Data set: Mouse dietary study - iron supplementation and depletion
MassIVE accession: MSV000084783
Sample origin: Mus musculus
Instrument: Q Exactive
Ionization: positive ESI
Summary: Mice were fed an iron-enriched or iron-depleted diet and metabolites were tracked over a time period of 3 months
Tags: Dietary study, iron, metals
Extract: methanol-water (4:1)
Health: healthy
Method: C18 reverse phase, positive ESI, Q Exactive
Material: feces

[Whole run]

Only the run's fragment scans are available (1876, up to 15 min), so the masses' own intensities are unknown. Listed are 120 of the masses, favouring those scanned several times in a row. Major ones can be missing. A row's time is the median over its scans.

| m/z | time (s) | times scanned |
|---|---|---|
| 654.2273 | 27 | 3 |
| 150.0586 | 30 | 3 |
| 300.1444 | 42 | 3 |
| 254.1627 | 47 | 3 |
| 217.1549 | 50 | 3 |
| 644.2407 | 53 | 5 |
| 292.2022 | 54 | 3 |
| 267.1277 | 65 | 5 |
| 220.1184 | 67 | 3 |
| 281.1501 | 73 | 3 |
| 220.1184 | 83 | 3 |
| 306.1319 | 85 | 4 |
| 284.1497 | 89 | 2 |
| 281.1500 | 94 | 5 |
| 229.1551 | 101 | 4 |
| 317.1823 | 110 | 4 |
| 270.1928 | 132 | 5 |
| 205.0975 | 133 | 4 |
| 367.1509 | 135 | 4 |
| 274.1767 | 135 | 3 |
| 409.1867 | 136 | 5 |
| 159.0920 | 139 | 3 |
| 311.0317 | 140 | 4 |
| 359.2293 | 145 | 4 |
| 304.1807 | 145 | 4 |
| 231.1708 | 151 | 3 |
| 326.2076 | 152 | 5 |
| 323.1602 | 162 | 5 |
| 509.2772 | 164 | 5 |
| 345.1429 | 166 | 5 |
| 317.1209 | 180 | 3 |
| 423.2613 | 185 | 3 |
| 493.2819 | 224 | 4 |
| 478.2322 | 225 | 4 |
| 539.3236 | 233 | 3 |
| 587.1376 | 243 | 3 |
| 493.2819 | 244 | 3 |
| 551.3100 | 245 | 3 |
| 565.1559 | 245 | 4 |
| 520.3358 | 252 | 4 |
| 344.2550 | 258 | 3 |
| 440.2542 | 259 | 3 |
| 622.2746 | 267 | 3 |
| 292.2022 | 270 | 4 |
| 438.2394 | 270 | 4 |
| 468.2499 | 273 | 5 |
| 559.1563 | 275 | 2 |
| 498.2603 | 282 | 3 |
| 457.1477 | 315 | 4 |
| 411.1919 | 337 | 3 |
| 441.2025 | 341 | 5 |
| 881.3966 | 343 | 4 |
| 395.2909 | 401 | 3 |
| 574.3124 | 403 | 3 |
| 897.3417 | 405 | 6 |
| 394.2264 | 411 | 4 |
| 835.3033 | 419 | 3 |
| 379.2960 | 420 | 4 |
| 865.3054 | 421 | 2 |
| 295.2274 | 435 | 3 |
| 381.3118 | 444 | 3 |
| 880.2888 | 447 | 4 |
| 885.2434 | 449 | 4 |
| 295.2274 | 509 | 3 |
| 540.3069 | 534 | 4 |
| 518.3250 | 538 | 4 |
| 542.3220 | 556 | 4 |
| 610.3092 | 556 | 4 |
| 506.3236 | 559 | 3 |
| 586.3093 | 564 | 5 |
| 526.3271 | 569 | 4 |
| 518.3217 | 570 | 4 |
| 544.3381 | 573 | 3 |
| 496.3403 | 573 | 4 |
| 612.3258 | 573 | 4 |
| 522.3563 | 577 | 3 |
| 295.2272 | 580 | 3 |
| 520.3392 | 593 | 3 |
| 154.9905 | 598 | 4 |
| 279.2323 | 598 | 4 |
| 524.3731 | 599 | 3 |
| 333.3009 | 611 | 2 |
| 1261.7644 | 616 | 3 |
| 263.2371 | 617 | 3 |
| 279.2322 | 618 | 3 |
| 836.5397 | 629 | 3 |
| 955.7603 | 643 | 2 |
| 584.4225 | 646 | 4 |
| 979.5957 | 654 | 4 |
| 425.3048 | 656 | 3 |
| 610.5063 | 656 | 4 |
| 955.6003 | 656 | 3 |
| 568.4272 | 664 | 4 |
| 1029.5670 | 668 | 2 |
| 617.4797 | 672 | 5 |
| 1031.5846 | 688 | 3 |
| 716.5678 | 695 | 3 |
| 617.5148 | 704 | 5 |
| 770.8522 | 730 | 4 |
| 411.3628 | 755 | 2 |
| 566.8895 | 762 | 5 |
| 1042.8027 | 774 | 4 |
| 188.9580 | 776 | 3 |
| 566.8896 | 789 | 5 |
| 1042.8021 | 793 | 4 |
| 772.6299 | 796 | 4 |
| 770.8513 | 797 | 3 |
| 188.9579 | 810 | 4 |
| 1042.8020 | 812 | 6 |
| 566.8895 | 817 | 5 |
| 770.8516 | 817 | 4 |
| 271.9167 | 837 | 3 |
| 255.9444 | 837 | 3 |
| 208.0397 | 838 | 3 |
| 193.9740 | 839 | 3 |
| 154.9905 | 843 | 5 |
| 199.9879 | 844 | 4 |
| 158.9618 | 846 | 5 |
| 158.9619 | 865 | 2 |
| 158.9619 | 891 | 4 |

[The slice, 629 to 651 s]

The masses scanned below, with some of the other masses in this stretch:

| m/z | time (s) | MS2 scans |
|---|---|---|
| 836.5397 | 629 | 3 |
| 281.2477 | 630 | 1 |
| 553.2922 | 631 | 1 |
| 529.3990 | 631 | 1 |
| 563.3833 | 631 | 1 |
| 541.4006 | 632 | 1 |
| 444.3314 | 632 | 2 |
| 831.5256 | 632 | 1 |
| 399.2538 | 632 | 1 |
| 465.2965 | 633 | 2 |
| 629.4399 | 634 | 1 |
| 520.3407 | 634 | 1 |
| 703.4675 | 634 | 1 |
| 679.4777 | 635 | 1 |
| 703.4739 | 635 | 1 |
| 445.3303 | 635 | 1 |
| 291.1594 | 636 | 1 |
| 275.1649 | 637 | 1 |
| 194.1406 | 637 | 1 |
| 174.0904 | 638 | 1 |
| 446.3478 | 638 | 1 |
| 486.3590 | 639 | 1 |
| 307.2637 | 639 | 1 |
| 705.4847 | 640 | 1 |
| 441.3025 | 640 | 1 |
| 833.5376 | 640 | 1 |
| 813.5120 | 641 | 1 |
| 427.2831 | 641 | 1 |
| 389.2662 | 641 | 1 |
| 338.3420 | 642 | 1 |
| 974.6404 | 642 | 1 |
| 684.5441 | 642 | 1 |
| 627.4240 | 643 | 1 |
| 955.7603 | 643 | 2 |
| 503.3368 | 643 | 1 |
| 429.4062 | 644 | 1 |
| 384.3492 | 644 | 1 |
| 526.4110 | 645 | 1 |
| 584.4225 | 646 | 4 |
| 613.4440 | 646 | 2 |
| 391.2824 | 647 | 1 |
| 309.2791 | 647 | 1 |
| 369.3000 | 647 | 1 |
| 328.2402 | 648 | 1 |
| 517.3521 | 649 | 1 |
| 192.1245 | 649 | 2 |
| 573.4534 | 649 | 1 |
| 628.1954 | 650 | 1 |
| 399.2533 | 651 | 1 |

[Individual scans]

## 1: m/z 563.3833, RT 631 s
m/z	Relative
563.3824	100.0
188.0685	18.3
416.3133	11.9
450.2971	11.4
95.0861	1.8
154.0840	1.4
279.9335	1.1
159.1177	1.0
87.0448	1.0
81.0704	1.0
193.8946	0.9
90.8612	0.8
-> Ion C33H52N2NaO4+, likely [M+Na]+ of C33H52N2O4; structure open. Another ion of the same compound would help confirm this. (p = 0.90)

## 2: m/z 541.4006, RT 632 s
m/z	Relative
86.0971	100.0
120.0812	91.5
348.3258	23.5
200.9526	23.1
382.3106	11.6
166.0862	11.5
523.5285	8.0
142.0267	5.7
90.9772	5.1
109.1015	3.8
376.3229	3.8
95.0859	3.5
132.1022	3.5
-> Appears at about the same time as scan 1, and together they fit one molecule, C33H52N2O4, as [M+Na]+ there and [M+H]+ here. The ion is then C33H53N2O4+.
Candidates for C33H52N2O4 [M+H]+, with the chance of each: CCCCCC=CCC=CCCCCCCCC(=O)NC(C(=O)NC(Cc1ccccc1)C(=O)O)C(C)CC (in silico) (0.07); CCCCCC=CCC=CCCCCCCCC(=O)NC(CC(C)C)C(=O)NC(Cc1ccccc1)C(=O)O (in silico) (0.05); CCCCCC=CCC=CCCCCCCCC(=O)NC(Cc1ccccc1)C(=O)NC(C(=O)O)C(C)CC (in silico) (0.03); none of these (0.85)

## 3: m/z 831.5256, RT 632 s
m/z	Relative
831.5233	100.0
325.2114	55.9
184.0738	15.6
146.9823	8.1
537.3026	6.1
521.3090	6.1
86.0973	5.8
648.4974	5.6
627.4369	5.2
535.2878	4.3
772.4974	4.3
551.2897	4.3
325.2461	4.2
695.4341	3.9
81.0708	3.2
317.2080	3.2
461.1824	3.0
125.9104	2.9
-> Small ions: 86.0973 C5H12N+, 81.0708 C6H9+.

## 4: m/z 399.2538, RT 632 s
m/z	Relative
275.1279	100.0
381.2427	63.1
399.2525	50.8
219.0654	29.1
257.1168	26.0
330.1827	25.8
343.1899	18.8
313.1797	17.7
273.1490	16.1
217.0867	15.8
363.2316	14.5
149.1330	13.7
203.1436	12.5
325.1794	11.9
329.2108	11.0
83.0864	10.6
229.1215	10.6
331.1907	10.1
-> Assigned product ions: 381.2427 C25H33O3+, 275.1279 C16H19O4+, 219.0654 C12H11O4+. Composition C25H35O4+; not identified further. (p = 0.99)

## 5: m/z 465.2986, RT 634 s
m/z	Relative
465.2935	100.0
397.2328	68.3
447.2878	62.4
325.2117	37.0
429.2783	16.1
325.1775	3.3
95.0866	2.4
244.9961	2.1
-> Mass differences fit H2O to 447.2878, 2 H2O to 429.2783.

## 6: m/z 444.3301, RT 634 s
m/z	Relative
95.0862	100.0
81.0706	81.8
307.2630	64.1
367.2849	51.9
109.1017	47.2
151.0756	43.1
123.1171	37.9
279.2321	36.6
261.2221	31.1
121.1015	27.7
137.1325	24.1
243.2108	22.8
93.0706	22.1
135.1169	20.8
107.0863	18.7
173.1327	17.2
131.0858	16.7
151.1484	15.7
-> Fragments: 367.2849 C22H39O4+, 307.2630 C20H35O2+, 95.0862 C7H11+, 81.0706 C6H9+. Ion C24H46NO6+, likely [M+NH4]+ of C24H42O6; structure open. (p = 0.97).
Candidates for C24H42O6 [M+NH4]+, with the chance of each: CCCCCC=CCC(OC(C)=O)C(CCCCCCCC(=O)OCC)OC(C)=O (in silico) (0.15); none of these (0.85)

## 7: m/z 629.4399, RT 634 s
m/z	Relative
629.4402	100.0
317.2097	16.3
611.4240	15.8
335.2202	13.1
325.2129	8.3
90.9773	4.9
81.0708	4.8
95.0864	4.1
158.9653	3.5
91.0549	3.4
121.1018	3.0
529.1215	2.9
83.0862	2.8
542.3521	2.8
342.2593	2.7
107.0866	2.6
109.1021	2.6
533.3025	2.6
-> Assigned ions: 335.2202 C18H32NaO4+, 317.2097 C18H30NaO3+, 121.1018 C9H13+, 95.0864 C7H11+, 91.0549 C7H7+, 81.0708 C6H9+. Ion formula probably C36H62NaO7+. (p = 0.76)

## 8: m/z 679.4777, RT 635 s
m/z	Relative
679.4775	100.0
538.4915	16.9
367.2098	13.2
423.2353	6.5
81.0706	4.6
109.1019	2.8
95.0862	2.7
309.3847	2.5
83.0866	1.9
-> Small ions: 109.1019 C8H13+, 95.0862 C7H11+, 81.0706 C6H9+.

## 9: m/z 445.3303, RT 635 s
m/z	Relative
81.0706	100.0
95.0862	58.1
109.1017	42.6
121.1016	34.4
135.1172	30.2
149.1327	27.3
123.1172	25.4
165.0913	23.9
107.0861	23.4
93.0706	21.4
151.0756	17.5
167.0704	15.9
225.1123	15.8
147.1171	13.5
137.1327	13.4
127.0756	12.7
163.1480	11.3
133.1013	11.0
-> Peaks explained: 95.0862 C7H11+, 81.0706 C6H9+. Composition C28H45O4+; not identified further. (p = 0.94)

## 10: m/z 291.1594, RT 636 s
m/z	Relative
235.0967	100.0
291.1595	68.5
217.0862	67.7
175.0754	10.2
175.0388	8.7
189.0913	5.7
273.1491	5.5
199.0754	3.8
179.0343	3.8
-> Ion C17H23O4+, likely [M+H]+ of C17H22O4; structure open. (p = 0.92)

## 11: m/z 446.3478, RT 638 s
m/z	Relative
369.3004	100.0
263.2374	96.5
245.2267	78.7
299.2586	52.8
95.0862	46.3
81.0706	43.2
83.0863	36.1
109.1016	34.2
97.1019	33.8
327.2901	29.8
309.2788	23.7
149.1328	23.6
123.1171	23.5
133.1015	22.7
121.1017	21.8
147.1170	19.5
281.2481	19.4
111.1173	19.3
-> Small ions: 109.1016 C8H13+, 97.1019 C7H13+, 95.0862 C7H11+, 83.0863 C6H11+, 81.0706 C6H9+. Candidate ion formulas, none certain: C24H48NO6+ 0.81.

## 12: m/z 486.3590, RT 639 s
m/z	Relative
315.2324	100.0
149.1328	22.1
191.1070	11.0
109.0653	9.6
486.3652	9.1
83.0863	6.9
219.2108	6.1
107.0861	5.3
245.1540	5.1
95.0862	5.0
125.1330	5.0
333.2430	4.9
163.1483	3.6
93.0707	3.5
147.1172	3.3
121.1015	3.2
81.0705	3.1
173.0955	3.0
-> Ion formula probably C30H48NO4+. Another ion of the same compound would help confirm this. (p = 0.86)

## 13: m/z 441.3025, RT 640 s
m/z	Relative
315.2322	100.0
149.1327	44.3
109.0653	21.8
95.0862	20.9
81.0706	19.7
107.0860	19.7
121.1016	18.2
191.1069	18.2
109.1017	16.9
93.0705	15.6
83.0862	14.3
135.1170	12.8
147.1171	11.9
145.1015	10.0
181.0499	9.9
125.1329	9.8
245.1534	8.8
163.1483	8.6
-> Fragment formulas: 315.2322 C21H31O2+, 149.1327 C11H17+, 109.0653 C7H9O+, 107.0860 C8H11+, 95.0862 C7H11+, 81.0706 C6H9+. Ion C28H41O4+, likely [M+H]+ of C28H40O4; structure open. (p = 0.83).
Candidates for C28H40O4 [M+H]+, with the chance of each: Jiangxienone, CC(C)C(C)C=CC(C)C1CCC2C(=CC(=O)OC3(C)CCC=CC3=O)C(=O)CCC21C (0.16); none of these (0.84)

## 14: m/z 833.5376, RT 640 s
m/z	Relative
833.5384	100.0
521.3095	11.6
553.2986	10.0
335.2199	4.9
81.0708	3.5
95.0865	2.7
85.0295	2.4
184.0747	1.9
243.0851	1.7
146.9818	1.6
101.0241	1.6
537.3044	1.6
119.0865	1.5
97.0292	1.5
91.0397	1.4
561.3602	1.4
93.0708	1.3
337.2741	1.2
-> Small ions: 119.0865 C9H11+, 101.0241 C4H5O3+, 97.0292 C5H5O2+, 95.0865 C7H11+, 81.0708 C6H9+.

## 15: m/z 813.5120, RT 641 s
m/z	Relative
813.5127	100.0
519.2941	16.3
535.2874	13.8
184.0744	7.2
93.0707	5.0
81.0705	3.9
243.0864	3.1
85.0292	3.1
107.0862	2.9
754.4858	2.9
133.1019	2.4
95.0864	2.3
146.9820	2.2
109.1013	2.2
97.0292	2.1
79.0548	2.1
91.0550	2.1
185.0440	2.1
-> Small ions: 133.1019 C10H13+, 107.0862 C8H11+, 93.0707 C7H9+, 85.0292 C4H5O2+, 81.0705 C6H9+.

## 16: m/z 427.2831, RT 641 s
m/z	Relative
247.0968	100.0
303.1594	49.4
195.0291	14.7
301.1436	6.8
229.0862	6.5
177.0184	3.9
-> Candidate ion formulas, none certain: C27H39O4+ 0.25.

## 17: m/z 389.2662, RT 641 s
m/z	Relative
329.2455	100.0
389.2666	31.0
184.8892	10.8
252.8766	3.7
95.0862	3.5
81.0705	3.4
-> Ion C22H38NaO4+, likely [M+Na]+ of C22H38O4; structure open. (p = 0.95).
Candidates for C22H38O4 [M+Na]+, with the chance of each: CC(=O)OC1(C)CCC2C(C)(C)CCCC2(C)C1CCC(C)CC(=O)O (0.07); C=CC(C)(O)CCC1C(C)(O)CC(OC(C)=O)C2C(C)(C)CCCC21C (0.05); none of these (0.88)

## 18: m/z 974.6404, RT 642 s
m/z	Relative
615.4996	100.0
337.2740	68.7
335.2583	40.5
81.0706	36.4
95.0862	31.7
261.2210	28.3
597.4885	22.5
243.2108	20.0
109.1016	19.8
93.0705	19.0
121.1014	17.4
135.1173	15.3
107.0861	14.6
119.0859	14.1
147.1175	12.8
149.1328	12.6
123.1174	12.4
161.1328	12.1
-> Small ions: 121.1014 C9H13+, 109.1016 C8H13+, 95.0862 C7H11+, 93.0705 C7H9+, 81.0706 C6H9+.

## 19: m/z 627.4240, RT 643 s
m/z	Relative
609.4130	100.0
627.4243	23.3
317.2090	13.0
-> Mass differences fit H2O to 609.4130. Peaks explained: 609.4130 C36H58NaO6+, 317.2090 C18H30NaO3+. Ion formula probably C36H60NaO7+. (p = 0.76)

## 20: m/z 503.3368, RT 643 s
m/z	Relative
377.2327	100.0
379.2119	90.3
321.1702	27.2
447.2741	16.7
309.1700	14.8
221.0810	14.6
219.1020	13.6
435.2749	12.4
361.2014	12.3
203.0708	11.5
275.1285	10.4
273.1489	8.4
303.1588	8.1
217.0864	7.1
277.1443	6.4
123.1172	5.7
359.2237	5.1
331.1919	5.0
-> Fragment formulas: 379.2119 C21H31O6+, 377.2327 C22H33O5+, 321.1702 C18H25O5+. Ion C30H47O6+, likely [M+H]+ of C30H46O6; structure open. (p = 0.93)

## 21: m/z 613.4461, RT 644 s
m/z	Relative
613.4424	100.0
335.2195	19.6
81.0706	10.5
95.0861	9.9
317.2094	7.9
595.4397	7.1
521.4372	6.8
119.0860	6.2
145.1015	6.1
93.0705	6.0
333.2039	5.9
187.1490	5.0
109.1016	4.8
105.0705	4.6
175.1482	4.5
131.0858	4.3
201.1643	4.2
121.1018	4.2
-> Ion C36H62NaO6+, likely [M+Na]+ of C36H62O6; structure open. A better scan would help confirm this. (p = 0.87)

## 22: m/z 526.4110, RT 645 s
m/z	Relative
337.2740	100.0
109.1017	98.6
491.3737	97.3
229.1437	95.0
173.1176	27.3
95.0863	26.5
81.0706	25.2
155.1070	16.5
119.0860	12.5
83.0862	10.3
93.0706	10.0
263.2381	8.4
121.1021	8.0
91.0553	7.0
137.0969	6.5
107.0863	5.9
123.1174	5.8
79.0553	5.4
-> Peaks explained: 491.3737 C30H51O5+, 337.2740 C21H37O3+, 229.1437 C12H21O4+, 109.1017 C8H13+. Composition C30H56NO6+; not identified further. (p = 1.00) Class: Glycerolipids.

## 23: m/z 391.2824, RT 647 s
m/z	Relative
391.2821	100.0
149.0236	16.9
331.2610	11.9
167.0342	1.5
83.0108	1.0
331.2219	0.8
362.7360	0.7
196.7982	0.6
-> Mass differences fit C2H4O2 to 331.2610. Peaks explained: 331.2610 C20H36NaO2+, 83.0108 C2H4NaO2+. Ion formula probably C22H40NaO4+.

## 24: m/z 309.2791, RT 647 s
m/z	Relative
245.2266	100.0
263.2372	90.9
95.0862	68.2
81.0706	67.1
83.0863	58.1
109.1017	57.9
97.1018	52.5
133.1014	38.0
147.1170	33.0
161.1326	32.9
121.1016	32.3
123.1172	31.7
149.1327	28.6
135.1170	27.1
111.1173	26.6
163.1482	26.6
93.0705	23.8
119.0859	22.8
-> Mass differences fit C2H6O to 263.2372. Assigned product ions: 263.2372 C18H31O+, 245.2266 C18H29+, 95.0862 C7H11+. Tentatively the lipid FA 18:2 ethyl ester (C20H36O2, [M+H]+). (p = 0.50)

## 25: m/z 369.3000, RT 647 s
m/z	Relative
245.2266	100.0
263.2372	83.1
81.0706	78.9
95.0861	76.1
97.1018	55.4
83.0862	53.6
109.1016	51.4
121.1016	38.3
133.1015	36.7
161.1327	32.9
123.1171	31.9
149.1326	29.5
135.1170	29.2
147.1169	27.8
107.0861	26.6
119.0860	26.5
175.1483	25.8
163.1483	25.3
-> Fragments: 263.2372 C18H31O+, 97.1018 C7H13+, 95.0861 C7H11+, 81.0706 C6H9+. Ion C22H41O4+, likely [M+H]+ of C22H40O4; structure open. (p = 0.93).
Candidates, with the chance of each: 2-(2-hydroxyethoxy)ethyl (9Z,12Z)-octadeca-9,12-dienoate, CCCCCC=CCC=CCCCCCCCC(=O)OCCOCCO as [M+H]+ (0.44); 2-(2-hydroxyethoxy)ethyl (Z,12R)-12-hydroxyoctadec-9-enoate, CCCCCCC(O)CC=CCCCCCCCC(=O)OCCOCCO as [M+H-H2O]+ (0.03); none of these (0.53)

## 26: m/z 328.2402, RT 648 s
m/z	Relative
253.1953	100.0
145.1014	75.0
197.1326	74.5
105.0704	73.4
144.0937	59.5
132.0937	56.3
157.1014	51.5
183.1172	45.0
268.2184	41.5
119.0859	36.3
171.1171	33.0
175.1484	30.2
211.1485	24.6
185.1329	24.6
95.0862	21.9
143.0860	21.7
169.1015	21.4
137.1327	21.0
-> Small ions: 171.1171 C13H15+, 157.1014 C12H13+, 145.1014 C11H13+, 119.0859 C9H11+, 105.0704 C8H9+.

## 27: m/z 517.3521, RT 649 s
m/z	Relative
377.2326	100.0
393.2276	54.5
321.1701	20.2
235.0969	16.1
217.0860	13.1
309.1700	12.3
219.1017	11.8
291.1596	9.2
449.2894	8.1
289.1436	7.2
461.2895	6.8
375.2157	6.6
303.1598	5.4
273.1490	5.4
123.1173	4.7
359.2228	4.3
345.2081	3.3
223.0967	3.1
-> Fragments: 393.2276 C22H33O6+, 377.2326 C22H33O5+, 321.1701 C18H25O5+, 309.1700 C17H25O5+, 235.0969 C13H15O4+, 217.0860 C13H13O3+. Ion C31H49O6+, likely [M+H]+ of C31H48O6; structure open. (p = 0.89)

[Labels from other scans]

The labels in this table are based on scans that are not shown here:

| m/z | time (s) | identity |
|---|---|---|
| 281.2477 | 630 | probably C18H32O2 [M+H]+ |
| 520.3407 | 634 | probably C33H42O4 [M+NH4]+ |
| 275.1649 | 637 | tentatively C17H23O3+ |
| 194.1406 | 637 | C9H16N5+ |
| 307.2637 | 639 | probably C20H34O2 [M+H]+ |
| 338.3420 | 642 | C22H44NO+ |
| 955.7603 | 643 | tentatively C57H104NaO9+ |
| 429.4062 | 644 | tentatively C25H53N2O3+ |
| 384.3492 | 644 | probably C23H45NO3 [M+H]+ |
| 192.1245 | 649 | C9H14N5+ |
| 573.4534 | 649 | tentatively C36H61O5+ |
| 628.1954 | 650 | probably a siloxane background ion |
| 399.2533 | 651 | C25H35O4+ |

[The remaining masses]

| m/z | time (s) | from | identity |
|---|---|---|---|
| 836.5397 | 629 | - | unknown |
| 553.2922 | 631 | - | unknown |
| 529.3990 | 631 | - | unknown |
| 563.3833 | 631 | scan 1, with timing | probably [M+Na]+ of the molecule that gives 541.4006 (C33H52N2O4) |
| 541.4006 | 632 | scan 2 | probably C33H52N2O4 [M+H]+ |
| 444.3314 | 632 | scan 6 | probably C24H42O6 [M+NH4]+ |
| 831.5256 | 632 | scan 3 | unknown |
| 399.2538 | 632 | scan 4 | C25H35O4+ |
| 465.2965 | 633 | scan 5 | unknown |
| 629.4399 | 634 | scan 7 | tentatively C36H62NaO7+ |
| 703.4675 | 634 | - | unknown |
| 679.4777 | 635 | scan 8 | unknown |
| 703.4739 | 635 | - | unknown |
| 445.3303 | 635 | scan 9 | C28H45O4+ |
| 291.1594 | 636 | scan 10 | probably C17H22O4 [M+H]+ |
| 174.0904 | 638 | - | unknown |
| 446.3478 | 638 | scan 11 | unknown |
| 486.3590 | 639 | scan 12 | tentatively C30H48NO4+ |
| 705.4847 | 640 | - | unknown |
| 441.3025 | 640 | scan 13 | probably C28H40O4 [M+H]+ |
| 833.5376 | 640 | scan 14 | unknown |
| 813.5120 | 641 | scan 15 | unknown |
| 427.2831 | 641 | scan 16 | unknown |
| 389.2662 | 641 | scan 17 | probably C22H38O4 [M+Na]+ |
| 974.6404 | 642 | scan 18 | unknown |
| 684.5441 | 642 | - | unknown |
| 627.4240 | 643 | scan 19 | tentatively C36H60NaO7+ |
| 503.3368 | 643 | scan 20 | probably C30H46O6 [M+H]+ |
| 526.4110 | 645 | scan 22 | C30H56NO6+ |
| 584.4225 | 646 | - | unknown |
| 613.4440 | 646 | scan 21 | probably C36H62O6 [M+Na]+ |
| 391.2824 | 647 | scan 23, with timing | probably [M+Na]+ of the molecule that gives 369.3000 (C22H40O4) |
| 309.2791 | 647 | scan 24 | tentatively FA 18:2 ethyl ester, C20H36O2 [M+H]+ |
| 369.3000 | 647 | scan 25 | probably C22H40O4 [M+H]+ |
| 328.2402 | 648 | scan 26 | unknown |
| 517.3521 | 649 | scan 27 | probably C31H48O6 [M+H]+ |

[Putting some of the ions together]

- At 632 s, 2 masses probably come from one molecule, C33H52N2O4: 541.4006 [M+H]+ and 563.3833 [M+Na]+.
- At 647 s, 2 masses probably come from one molecule, C22H40O4: 369.3000 [M+H]+ and 391.2824 [M+Na]+.